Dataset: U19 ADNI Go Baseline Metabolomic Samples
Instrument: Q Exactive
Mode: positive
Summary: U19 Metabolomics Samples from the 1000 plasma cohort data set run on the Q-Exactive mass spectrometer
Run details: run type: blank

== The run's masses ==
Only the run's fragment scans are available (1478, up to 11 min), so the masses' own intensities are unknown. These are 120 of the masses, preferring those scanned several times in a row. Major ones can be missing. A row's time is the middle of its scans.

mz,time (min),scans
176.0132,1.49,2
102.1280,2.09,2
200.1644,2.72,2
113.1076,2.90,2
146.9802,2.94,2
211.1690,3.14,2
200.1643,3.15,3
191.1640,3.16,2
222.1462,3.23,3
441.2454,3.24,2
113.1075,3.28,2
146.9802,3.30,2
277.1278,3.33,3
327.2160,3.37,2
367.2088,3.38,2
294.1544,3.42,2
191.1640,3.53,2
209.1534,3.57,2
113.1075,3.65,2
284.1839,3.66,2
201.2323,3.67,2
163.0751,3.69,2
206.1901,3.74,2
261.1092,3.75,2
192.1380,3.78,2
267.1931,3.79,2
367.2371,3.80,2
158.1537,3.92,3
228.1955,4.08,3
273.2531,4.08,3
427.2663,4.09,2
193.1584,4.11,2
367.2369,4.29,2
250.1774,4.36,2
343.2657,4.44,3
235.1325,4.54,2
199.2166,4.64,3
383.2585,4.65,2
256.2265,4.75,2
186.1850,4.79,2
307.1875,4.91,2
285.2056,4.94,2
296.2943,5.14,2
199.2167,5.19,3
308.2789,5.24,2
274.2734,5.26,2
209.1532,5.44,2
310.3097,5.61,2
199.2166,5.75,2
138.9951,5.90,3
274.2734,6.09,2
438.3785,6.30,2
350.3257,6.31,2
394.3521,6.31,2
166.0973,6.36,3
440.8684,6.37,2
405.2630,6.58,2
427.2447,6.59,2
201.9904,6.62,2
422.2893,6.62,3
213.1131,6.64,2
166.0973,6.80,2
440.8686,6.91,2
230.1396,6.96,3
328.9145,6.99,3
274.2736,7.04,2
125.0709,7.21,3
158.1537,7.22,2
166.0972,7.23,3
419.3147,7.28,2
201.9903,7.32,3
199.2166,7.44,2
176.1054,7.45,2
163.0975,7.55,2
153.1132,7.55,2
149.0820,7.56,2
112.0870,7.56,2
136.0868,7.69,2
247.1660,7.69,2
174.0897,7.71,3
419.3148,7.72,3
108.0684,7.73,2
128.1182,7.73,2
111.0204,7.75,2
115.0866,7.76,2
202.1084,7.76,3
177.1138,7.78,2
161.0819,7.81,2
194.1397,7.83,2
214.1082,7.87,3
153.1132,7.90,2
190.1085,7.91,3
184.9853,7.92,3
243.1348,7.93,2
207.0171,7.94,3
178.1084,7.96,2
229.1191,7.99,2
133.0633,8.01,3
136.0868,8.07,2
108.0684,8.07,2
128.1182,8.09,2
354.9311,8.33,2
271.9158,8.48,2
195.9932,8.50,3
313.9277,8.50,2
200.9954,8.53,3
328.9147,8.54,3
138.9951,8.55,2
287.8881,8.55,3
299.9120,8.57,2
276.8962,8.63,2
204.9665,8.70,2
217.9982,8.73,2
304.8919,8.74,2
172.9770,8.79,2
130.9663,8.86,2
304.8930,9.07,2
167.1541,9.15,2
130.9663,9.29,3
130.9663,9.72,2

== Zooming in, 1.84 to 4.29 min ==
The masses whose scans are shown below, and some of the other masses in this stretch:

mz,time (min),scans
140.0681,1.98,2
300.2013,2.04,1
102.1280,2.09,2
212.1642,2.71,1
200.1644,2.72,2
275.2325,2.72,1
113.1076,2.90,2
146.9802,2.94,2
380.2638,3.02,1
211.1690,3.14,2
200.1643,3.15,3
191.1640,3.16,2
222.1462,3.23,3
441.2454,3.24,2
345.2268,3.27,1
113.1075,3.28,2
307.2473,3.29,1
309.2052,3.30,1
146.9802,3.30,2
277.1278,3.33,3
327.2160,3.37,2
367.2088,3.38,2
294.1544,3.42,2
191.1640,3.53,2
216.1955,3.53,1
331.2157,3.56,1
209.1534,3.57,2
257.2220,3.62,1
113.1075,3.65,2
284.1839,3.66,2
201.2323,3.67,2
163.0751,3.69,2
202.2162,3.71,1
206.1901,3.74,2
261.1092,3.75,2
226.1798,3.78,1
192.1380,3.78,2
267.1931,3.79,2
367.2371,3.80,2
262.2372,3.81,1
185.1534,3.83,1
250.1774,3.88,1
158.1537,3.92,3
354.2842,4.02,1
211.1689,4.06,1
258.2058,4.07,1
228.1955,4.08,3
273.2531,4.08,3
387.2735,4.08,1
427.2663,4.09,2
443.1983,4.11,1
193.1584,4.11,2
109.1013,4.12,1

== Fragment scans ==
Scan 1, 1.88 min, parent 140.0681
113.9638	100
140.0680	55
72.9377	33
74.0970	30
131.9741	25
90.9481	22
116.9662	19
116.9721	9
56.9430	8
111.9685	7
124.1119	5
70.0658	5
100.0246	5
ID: By mass alone: 70.0658 C4H8N+.

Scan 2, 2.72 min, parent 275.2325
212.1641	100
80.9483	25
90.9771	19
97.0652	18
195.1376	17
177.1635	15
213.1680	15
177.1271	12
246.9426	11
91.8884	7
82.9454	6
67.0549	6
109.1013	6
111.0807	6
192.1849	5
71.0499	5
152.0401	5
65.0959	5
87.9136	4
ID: By mass alone: 67.0549 C5H7+. Formula candidates: C14H31N2O3+, score 0.26.

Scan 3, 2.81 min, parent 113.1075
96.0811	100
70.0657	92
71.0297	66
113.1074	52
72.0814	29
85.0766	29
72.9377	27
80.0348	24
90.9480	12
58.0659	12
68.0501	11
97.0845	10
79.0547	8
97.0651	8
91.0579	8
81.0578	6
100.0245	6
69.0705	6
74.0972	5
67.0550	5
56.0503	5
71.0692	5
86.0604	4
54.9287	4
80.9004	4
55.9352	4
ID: Ion C6H13N2+, likely [M+H]+ of C6H12N2; structure open. (p = 0.90).
Fragment ions: 113.1074: C6H13N2+ precursor; 96.0811: C6H10N+; 85.0766: C4H9N2+; 74.0972: C4H12N+; 72.0814: C4H10N+; 70.0657: C4H8N+; 69.0705: C5H9+; 68.0501: C4H6N+; 67.0550: C5H7+; 58.0659: C3H8N+; 56.0503: C3H6N+

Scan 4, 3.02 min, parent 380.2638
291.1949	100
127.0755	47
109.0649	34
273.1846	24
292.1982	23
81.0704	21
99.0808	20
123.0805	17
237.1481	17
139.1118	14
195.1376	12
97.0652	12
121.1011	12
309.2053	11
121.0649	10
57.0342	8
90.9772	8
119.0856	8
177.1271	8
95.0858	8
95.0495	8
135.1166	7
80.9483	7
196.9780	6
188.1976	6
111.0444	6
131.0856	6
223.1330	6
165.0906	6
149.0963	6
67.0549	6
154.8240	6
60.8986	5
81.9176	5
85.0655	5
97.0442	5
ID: Ion C18H38NO7+, likely [M+NH4]+ of C18H34O7; structure open. (p = 0.91).
Fragment ions: 291.1949: C18H27O3+; 195.1376: C12H19O2+; 177.1271: C12H17O+; 165.0906: C10H13O2+; 149.0963: C10H13O+; 139.1118: C9H15O+; 135.1166: C10H15+; 131.0856: C10H11+; 127.0755: C7H11O2+; 123.0805: C8H11O+; 121.1011: C9H13+; 121.0649: C8H9O+; 119.0856: C9H11+; 111.0444: C6H7O2+; 109.0649: C7H9O+; 99.0808: C6H11O+; 97.0652: C6H9O+; 95.0858: C7H11+; 95.0495: C6H7O+; 85.0655: C5H9O+; 81.0704: C6H9+; 67.0549: C5H7+; 57.0342: C3H5O+

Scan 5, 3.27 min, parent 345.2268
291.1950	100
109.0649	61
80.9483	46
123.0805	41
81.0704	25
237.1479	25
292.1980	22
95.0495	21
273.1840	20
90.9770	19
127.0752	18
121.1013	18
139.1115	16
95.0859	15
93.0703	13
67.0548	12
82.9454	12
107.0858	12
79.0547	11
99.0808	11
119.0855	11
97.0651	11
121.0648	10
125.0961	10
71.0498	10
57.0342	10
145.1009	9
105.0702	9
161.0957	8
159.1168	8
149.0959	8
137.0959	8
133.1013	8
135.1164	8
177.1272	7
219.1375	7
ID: Tentatively delta14-9-PhytoF, CCC(O)C=CC(O)C1CC(O)C(CCCCCCCC(=O)O)O1 or a related isomer (C18H32O6, [M+H]+). (p = 0.61).
Fragment ions: 291.1950: C18H27O3+; 177.1272: C12H17O+; 161.0957: C11H13O+; 159.1168: C12H15+; 149.0959: C10H13O+; 145.1009: C11H13+; 139.1115: C9H15O+; 137.0959: C9H13O+; 135.1164: C10H15+; 133.1013: C10H13+; 127.0752: C7H11O2+; 125.0961: C8H13O+; 123.0805: C8H11O+; 121.1013: C9H13+; 121.0648: C8H9O+; 119.0855: C9H11+; 109.0649: C7H9O+; 107.0858: C8H11+; 105.0702: C8H9+; 99.0808: C6H11O+; 97.0651: C6H9O+; 95.0859: C7H11+; 95.0495: C6H7O+; 93.0703: C7H9+; 81.0704: C6H9+; 79.0547: C6H7+; 71.0498: C4H7O+; 67.0548: C5H7+; 57.0342: C3H5O+
Structure candidates for C18H32O6 [M+H]+, most likely first: delta14-9-PhytoF, CCC(O)C=CC(O)C1CC(O)C(CCCCCCCC(=O)O)O1: 0.10; delta14-10-PhytoF, CCC(O)C=CC1OC(C(O)CCCCCCCC(=O)O)CC1O: 0.05; FA 18:2+4O, CCC(O)C1CC(O)C(C=CC(O)CCCCCCCC(=O)O)O1: 0.04; delta10-13-PhytoF, CCC1OC(C(O)C=CC(O)CCCCCCCC(=O)O)CC1O: 0.03; something else: 0.78

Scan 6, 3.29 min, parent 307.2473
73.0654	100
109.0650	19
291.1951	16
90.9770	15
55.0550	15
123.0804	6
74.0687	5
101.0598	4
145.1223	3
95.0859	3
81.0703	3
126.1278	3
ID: The ion is C16H35O5+. (p = 0.92).
Fragment ions: 123.0804: C8H11O+; 109.0650: C7H9O+; 101.0598: C5H9O2+; 73.0654: C4H9O+; 55.0550: C4H7+
Structure candidates for C16H34O5 [M+H]+, most likely first: 4-[4-[4-(4-hydroxybutoxy)butoxy]butoxy]butan-1-ol, OCCCCOCCCCOCCCCOCCCCO: 0.12; something else: 0.88

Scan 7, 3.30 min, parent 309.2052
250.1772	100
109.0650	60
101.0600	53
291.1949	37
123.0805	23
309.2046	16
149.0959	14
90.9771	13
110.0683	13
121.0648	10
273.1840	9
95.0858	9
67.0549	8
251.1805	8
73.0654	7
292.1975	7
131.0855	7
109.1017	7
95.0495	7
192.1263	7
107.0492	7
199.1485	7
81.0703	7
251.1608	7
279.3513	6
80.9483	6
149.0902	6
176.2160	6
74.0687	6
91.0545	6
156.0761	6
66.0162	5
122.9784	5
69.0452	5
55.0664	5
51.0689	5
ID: Appears at about the same time as scan 5, and the two masses fit one molecule, C18H32O6, as [M+H]+ there and [M+H-2H2O]+ here. The ion is then C18H29O4+.
Fragment ions: 309.2046: C18H29O4+ precursor; 291.1949: C18H27O3+; 199.1485: C15H19+; 149.0959: C10H13O+; 131.0855: C10H11+; 123.0805: C8H11O+; 121.0648: C8H9O+; 109.1017: C8H13+; 109.0650: C7H9O+; 107.0492: C7H7O+; 101.0600: C5H9O2+; 95.0858: C7H11+; 95.0495: C6H7O+; 91.0545: C7H7+; 81.0703: C6H9+; 73.0654: C4H9O+; 67.0549: C5H7+

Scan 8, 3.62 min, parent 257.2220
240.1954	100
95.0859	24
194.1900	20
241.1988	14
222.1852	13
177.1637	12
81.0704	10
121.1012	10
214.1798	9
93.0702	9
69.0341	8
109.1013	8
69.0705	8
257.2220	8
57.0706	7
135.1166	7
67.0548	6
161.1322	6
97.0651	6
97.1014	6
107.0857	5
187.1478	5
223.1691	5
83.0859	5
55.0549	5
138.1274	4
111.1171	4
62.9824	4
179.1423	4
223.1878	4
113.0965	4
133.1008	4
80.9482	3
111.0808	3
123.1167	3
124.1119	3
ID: Ion C14H29N2O2+, likely [M+H]+ of C14H28N2O2; structure open. (p = 0.76). Likely class: Fatty Acyls.
Fragment ions: 257.2220: C14H29N2O2+ precursor; 240.1954: C14H26NO2+; 222.1852: C14H24NO+; 214.1798: C12H24NO2+; 194.1900: C13H24N+; 177.1637: C13H21+; 161.1322: C12H17+; 138.1274: C9H16N+; 135.1166: C10H15+; 121.1012: C9H13+; 111.1171: C8H15+; 109.1013: C8H13+; 107.0857: C8H11+; 97.1014: C7H13+; 97.0651: C6H9O+; 95.0859: C7H11+; 93.0702: C7H9+; 83.0859: C6H11+; 81.0704: C6H9+; 69.0705: C5H9+; 69.0341: C4H5O+; 67.0548: C5H7+; 57.0706: C4H9+; 55.0549: C4H7+
Structure candidates, most likely first: tetradecanediamide, NC(=O)CCCCCCCCCCCCC(N)=O as [M+H]+: 0.44; 13-cyanotridecanoic acid, N#CCCCCCCCCCCCCC(=O)O as [M+NH4]+: 0.07; something else: 0.49

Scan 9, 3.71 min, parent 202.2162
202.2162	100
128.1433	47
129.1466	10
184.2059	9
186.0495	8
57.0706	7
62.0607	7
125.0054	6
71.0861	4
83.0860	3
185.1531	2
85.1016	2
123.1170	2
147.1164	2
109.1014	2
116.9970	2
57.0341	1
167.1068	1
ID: Ion C12H28NO+, likely [M+H]+ of C12H27NO; structure open. (p = 0.93).
Fragment ions: 202.2162: C12H28NO+ precursor; 184.2059: C12H26N+; 128.1433: C8H18N+; 85.1016: C6H13+; 83.0860: C6H11+; 71.0861: C5H11+; 62.0607: C2H8NO+; 57.0706: C4H9+

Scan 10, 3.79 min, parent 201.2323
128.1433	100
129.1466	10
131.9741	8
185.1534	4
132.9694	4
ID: Ion C12H29N2+, likely [M+H]+ of C12H28N2; structure open. (p = 0.79).
Fragment ions: 128.1433: C8H18N+
Structure candidates for C12H28N2 [M+H]+, most likely first: N,N,N',N'-tetraethylbutane-1,4-diamine, CCN(CC)CCCCN(CC)CC: 0.10; something else: 0.90

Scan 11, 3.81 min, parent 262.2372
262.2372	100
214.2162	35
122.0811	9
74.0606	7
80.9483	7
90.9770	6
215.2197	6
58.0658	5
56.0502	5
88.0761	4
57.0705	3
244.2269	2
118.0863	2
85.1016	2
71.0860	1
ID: The ion is C14H32NO3+. (p = 0.94). Likely class: Organonitrogen compounds.
Fragment ions: 262.2372: C14H32NO3+ precursor; 244.2269: C14H30NO2+; 214.2162: C13H28NO+; 122.0811: C4H12NO3+; 118.0863: C5H12NO2+; 88.0761: C4H10NO+; 85.1016: C6H13+; 74.0606: C3H8NO+; 58.0658: C3H8N+; 57.0705: C4H9+; 56.0502: C3H6N+
Structure candidates for C14H32NO3 [M]+, most likely first: CCCCCCCCCC[N+](O)(CCO)CCO (in silico): 0.15; something else: 0.85

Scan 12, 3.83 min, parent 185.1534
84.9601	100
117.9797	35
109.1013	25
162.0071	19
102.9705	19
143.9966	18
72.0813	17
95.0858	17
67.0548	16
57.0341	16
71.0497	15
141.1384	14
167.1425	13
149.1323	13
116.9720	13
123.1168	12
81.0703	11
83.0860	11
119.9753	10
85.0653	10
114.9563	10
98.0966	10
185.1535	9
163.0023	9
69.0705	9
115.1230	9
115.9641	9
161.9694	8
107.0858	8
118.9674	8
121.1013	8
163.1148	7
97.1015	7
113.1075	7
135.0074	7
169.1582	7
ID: Ion C11H21O2+, likely [M+H]+ of C11H20O2; structure open. Much of the strong signal is not assigned to this ion.

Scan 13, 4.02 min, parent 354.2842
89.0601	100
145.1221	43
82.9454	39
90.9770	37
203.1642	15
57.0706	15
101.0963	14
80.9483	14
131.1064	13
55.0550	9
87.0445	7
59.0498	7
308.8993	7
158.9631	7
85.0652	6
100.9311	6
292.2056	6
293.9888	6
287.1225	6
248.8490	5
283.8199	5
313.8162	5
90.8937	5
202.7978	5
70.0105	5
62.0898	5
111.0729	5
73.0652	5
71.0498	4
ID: Best ion formula, uncertain: C17H40NO6+. (p = 0.58).
Fragment ions: 145.1221: C8H17O2+; 131.1064: C7H15O2+; 101.0963: C6H13O+; 89.0601: C4H9O2+; 87.0445: C4H7O2+; 85.0652: C5H9O+; 73.0652: C4H9O+; 71.0498: C4H7O+; 59.0498: C3H7O+; 57.0706: C4H9+; 55.0550: C4H7+
Structure candidates for C17H36O6 [M+NH4]+, most likely first: CCCCOCCOCCOCOCCOCCOCCCC: 0.14; 2-[2-[2-[2-(2-heptoxyethoxy)ethoxy]ethoxy]ethoxy]ethanol, CCCCCCCOCCOCCOCCOCCOCCO: 0.07; something else: 0.79

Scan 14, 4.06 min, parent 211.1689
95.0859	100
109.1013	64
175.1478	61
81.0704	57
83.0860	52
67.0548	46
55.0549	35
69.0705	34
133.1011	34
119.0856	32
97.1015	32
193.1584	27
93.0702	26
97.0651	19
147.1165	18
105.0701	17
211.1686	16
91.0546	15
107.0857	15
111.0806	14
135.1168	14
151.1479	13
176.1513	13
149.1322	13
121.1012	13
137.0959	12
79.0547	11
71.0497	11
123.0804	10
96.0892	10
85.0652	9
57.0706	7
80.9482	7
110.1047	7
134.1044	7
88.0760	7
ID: The ion is C13H23O2+. (p = 1.00).
Fragment ions: 211.1686: C13H23O2+ precursor; 193.1584: C13H21O+; 175.1478: C13H19+; 151.1479: C11H19+; 149.1322: C11H17+; 147.1165: C11H15+; 137.0959: C9H13O+; 135.1168: C10H15+; 133.1011: C10H13+; 123.0804: C8H11O+; 121.1012: C9H13+; 111.0806: C7H11O+; 109.1013: C8H13+; 107.0857: C8H11+; 105.0701: C8H9+; 97.1015: C7H13+; 97.0651: C6H9O+; 95.0859: C7H11+; 93.0702: C7H9+; 91.0546: C7H7+; 85.0652: C5H9O+; 83.0860: C6H11+; 81.0704: C6H9+; 79.0547: C6H7+; 71.0497: C4H7O+; 69.0705: C5H9+; 67.0548: C5H7+; 57.0706: C4H9+; 55.0549: C4H7+

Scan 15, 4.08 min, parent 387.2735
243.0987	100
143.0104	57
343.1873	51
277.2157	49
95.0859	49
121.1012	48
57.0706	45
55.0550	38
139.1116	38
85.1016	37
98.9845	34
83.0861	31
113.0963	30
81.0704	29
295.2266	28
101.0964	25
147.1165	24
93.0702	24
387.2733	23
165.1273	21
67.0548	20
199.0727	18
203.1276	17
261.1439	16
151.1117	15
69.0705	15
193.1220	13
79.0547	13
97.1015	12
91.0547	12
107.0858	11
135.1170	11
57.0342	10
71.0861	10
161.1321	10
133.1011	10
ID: The ion is C21H39O6+. (p = 0.93).
Fragment ions: 387.2733: C21H39O6+ precursor; 295.2266: C18H31O3+; 277.2157: C18H29O2+; 203.1276: C10H19O4+; 193.1220: C12H17O2+; 165.1273: C11H17O+; 161.1321: C12H17+; 151.1117: C10H15O+; 147.1165: C11H15+; 139.1116: C9H15O+; 135.1170: C10H15+; 133.1011: C10H13+; 121.1012: C9H13+; 113.0963: C7H13O+; 107.0858: C8H11+; 101.0964: C6H13O+; 97.1015: C7H13+; 95.0859: C7H11+; 93.0702: C7H9+; 91.0547: C7H7+; 85.1016: C6H13+; 83.0861: C6H11+; 81.0704: C6H9+; 79.0547: C6H7+; 71.0861: C5H11+; 69.0705: C5H9+; 67.0548: C5H7+; 57.0706: C4H9+; 57.0342: C3H5O+; 55.0550: C4H7+

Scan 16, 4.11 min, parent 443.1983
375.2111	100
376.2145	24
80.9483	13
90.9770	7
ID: Formula candidates: C24H31N2O4S+, score 0.15.

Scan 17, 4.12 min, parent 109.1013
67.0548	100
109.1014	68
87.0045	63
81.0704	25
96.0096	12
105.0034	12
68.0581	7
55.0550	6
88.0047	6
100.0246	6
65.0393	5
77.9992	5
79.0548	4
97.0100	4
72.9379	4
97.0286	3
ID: The ion is C8H13+. May be an in-source fragment. (p = 0.94).
Fragment ions: 109.1014: C8H13+ precursor; 81.0704: C6H9+; 67.0548: C5H7+; 65.0393: C5H5+; 55.0550: C4H7+

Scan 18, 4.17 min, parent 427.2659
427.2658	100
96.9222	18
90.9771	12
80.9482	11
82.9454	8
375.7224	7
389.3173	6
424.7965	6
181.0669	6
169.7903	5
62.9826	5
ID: The ion is C21H40NaO7+. Another ion of the same compound would help confirm this.

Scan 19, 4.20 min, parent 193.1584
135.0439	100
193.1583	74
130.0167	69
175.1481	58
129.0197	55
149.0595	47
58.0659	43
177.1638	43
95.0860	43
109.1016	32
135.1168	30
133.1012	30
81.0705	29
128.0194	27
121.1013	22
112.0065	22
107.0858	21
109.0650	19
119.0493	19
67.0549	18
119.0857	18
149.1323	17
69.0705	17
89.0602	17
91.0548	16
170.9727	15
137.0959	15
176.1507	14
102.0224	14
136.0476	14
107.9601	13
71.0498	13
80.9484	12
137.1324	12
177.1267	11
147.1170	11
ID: The ion is C13H21O+. May be an in-source fragment.

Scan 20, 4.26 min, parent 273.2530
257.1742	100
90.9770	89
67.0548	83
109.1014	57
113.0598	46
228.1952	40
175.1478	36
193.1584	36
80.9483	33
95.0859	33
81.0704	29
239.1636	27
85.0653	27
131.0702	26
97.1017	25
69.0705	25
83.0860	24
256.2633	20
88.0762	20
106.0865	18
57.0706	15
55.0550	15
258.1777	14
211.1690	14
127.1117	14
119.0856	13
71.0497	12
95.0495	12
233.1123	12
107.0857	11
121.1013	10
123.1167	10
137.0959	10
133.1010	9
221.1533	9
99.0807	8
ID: Neutral losses: C2H7N to 228.1952. By mass alone: 127.1117 C8H15O+, 106.0865 C4H12NO2+, 99.0807 C6H11O+, 97.1017 C7H13+, 88.0762 C4H10NO+, 85.0653 C5H9O+, 83.0860 C6H11+, 71.0497 C4H7O+, 69.0705 C5H9+, 67.0548 C5H7+.

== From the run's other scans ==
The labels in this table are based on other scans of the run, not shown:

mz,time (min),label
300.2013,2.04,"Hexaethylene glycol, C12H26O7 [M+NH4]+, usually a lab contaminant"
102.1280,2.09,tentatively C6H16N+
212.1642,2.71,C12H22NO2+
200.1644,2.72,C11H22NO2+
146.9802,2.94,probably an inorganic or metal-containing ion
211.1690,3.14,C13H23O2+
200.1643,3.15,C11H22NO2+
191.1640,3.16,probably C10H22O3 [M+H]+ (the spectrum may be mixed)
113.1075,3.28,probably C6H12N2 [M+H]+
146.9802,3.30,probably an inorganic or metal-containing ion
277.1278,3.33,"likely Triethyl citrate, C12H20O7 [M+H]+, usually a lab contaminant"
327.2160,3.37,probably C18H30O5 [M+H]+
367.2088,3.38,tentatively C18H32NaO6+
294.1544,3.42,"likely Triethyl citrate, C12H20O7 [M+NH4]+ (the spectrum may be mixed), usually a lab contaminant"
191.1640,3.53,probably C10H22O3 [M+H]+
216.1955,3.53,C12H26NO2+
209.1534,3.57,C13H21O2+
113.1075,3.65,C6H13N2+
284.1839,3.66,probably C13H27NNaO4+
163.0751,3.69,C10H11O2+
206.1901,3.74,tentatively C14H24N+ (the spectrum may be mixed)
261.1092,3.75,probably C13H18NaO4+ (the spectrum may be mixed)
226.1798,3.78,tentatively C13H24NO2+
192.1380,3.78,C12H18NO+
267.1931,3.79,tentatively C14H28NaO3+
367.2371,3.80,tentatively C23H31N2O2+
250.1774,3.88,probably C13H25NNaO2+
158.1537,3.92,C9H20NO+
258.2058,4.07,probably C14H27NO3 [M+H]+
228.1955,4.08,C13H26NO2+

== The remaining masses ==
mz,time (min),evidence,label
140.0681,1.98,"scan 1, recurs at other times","unknown (perhaps background, or a peak's tail)"
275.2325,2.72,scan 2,unknown
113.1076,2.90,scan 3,probably C6H12N2 [M+H]+
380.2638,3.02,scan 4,probably C18H34O7 [M+NH4]+
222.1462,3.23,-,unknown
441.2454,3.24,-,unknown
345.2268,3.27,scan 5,"tentatively delta14-9-PhytoF or an isomer, C18H32O6 [M+H]+"
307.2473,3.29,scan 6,C16H35O5+
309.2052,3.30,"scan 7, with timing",probably [M+H-2H2O]+ of the molecule that gives 345.2268 (tentatively delta14-9-PhytoF or an isomer)
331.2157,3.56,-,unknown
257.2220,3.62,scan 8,probably C14H28N2O2 [M+H]+
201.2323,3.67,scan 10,probably C12H28N2 [M+H]+
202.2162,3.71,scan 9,probably C12H27NO [M+H]+
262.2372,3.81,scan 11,C14H32NO3+
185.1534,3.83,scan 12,probably C11H20O2 [M+H]+ (the spectrum may be mixed)
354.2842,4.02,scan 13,tentatively C17H40NO6+
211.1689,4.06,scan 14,C13H23O2+
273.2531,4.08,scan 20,unknown
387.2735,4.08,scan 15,C21H39O6+
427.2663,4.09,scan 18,probably C21H40NaO7+
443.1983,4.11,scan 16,unknown
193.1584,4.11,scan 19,probably C13H21O+
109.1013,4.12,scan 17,probably C8H13+

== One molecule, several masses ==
- At 3.27 min, 2 masses probably come from one molecule, tentatively delta14-9-PhytoF or an isomer (C18H32O6): 345.2268 [M+H]+ and 309.2052 [M+H-2H2O]+.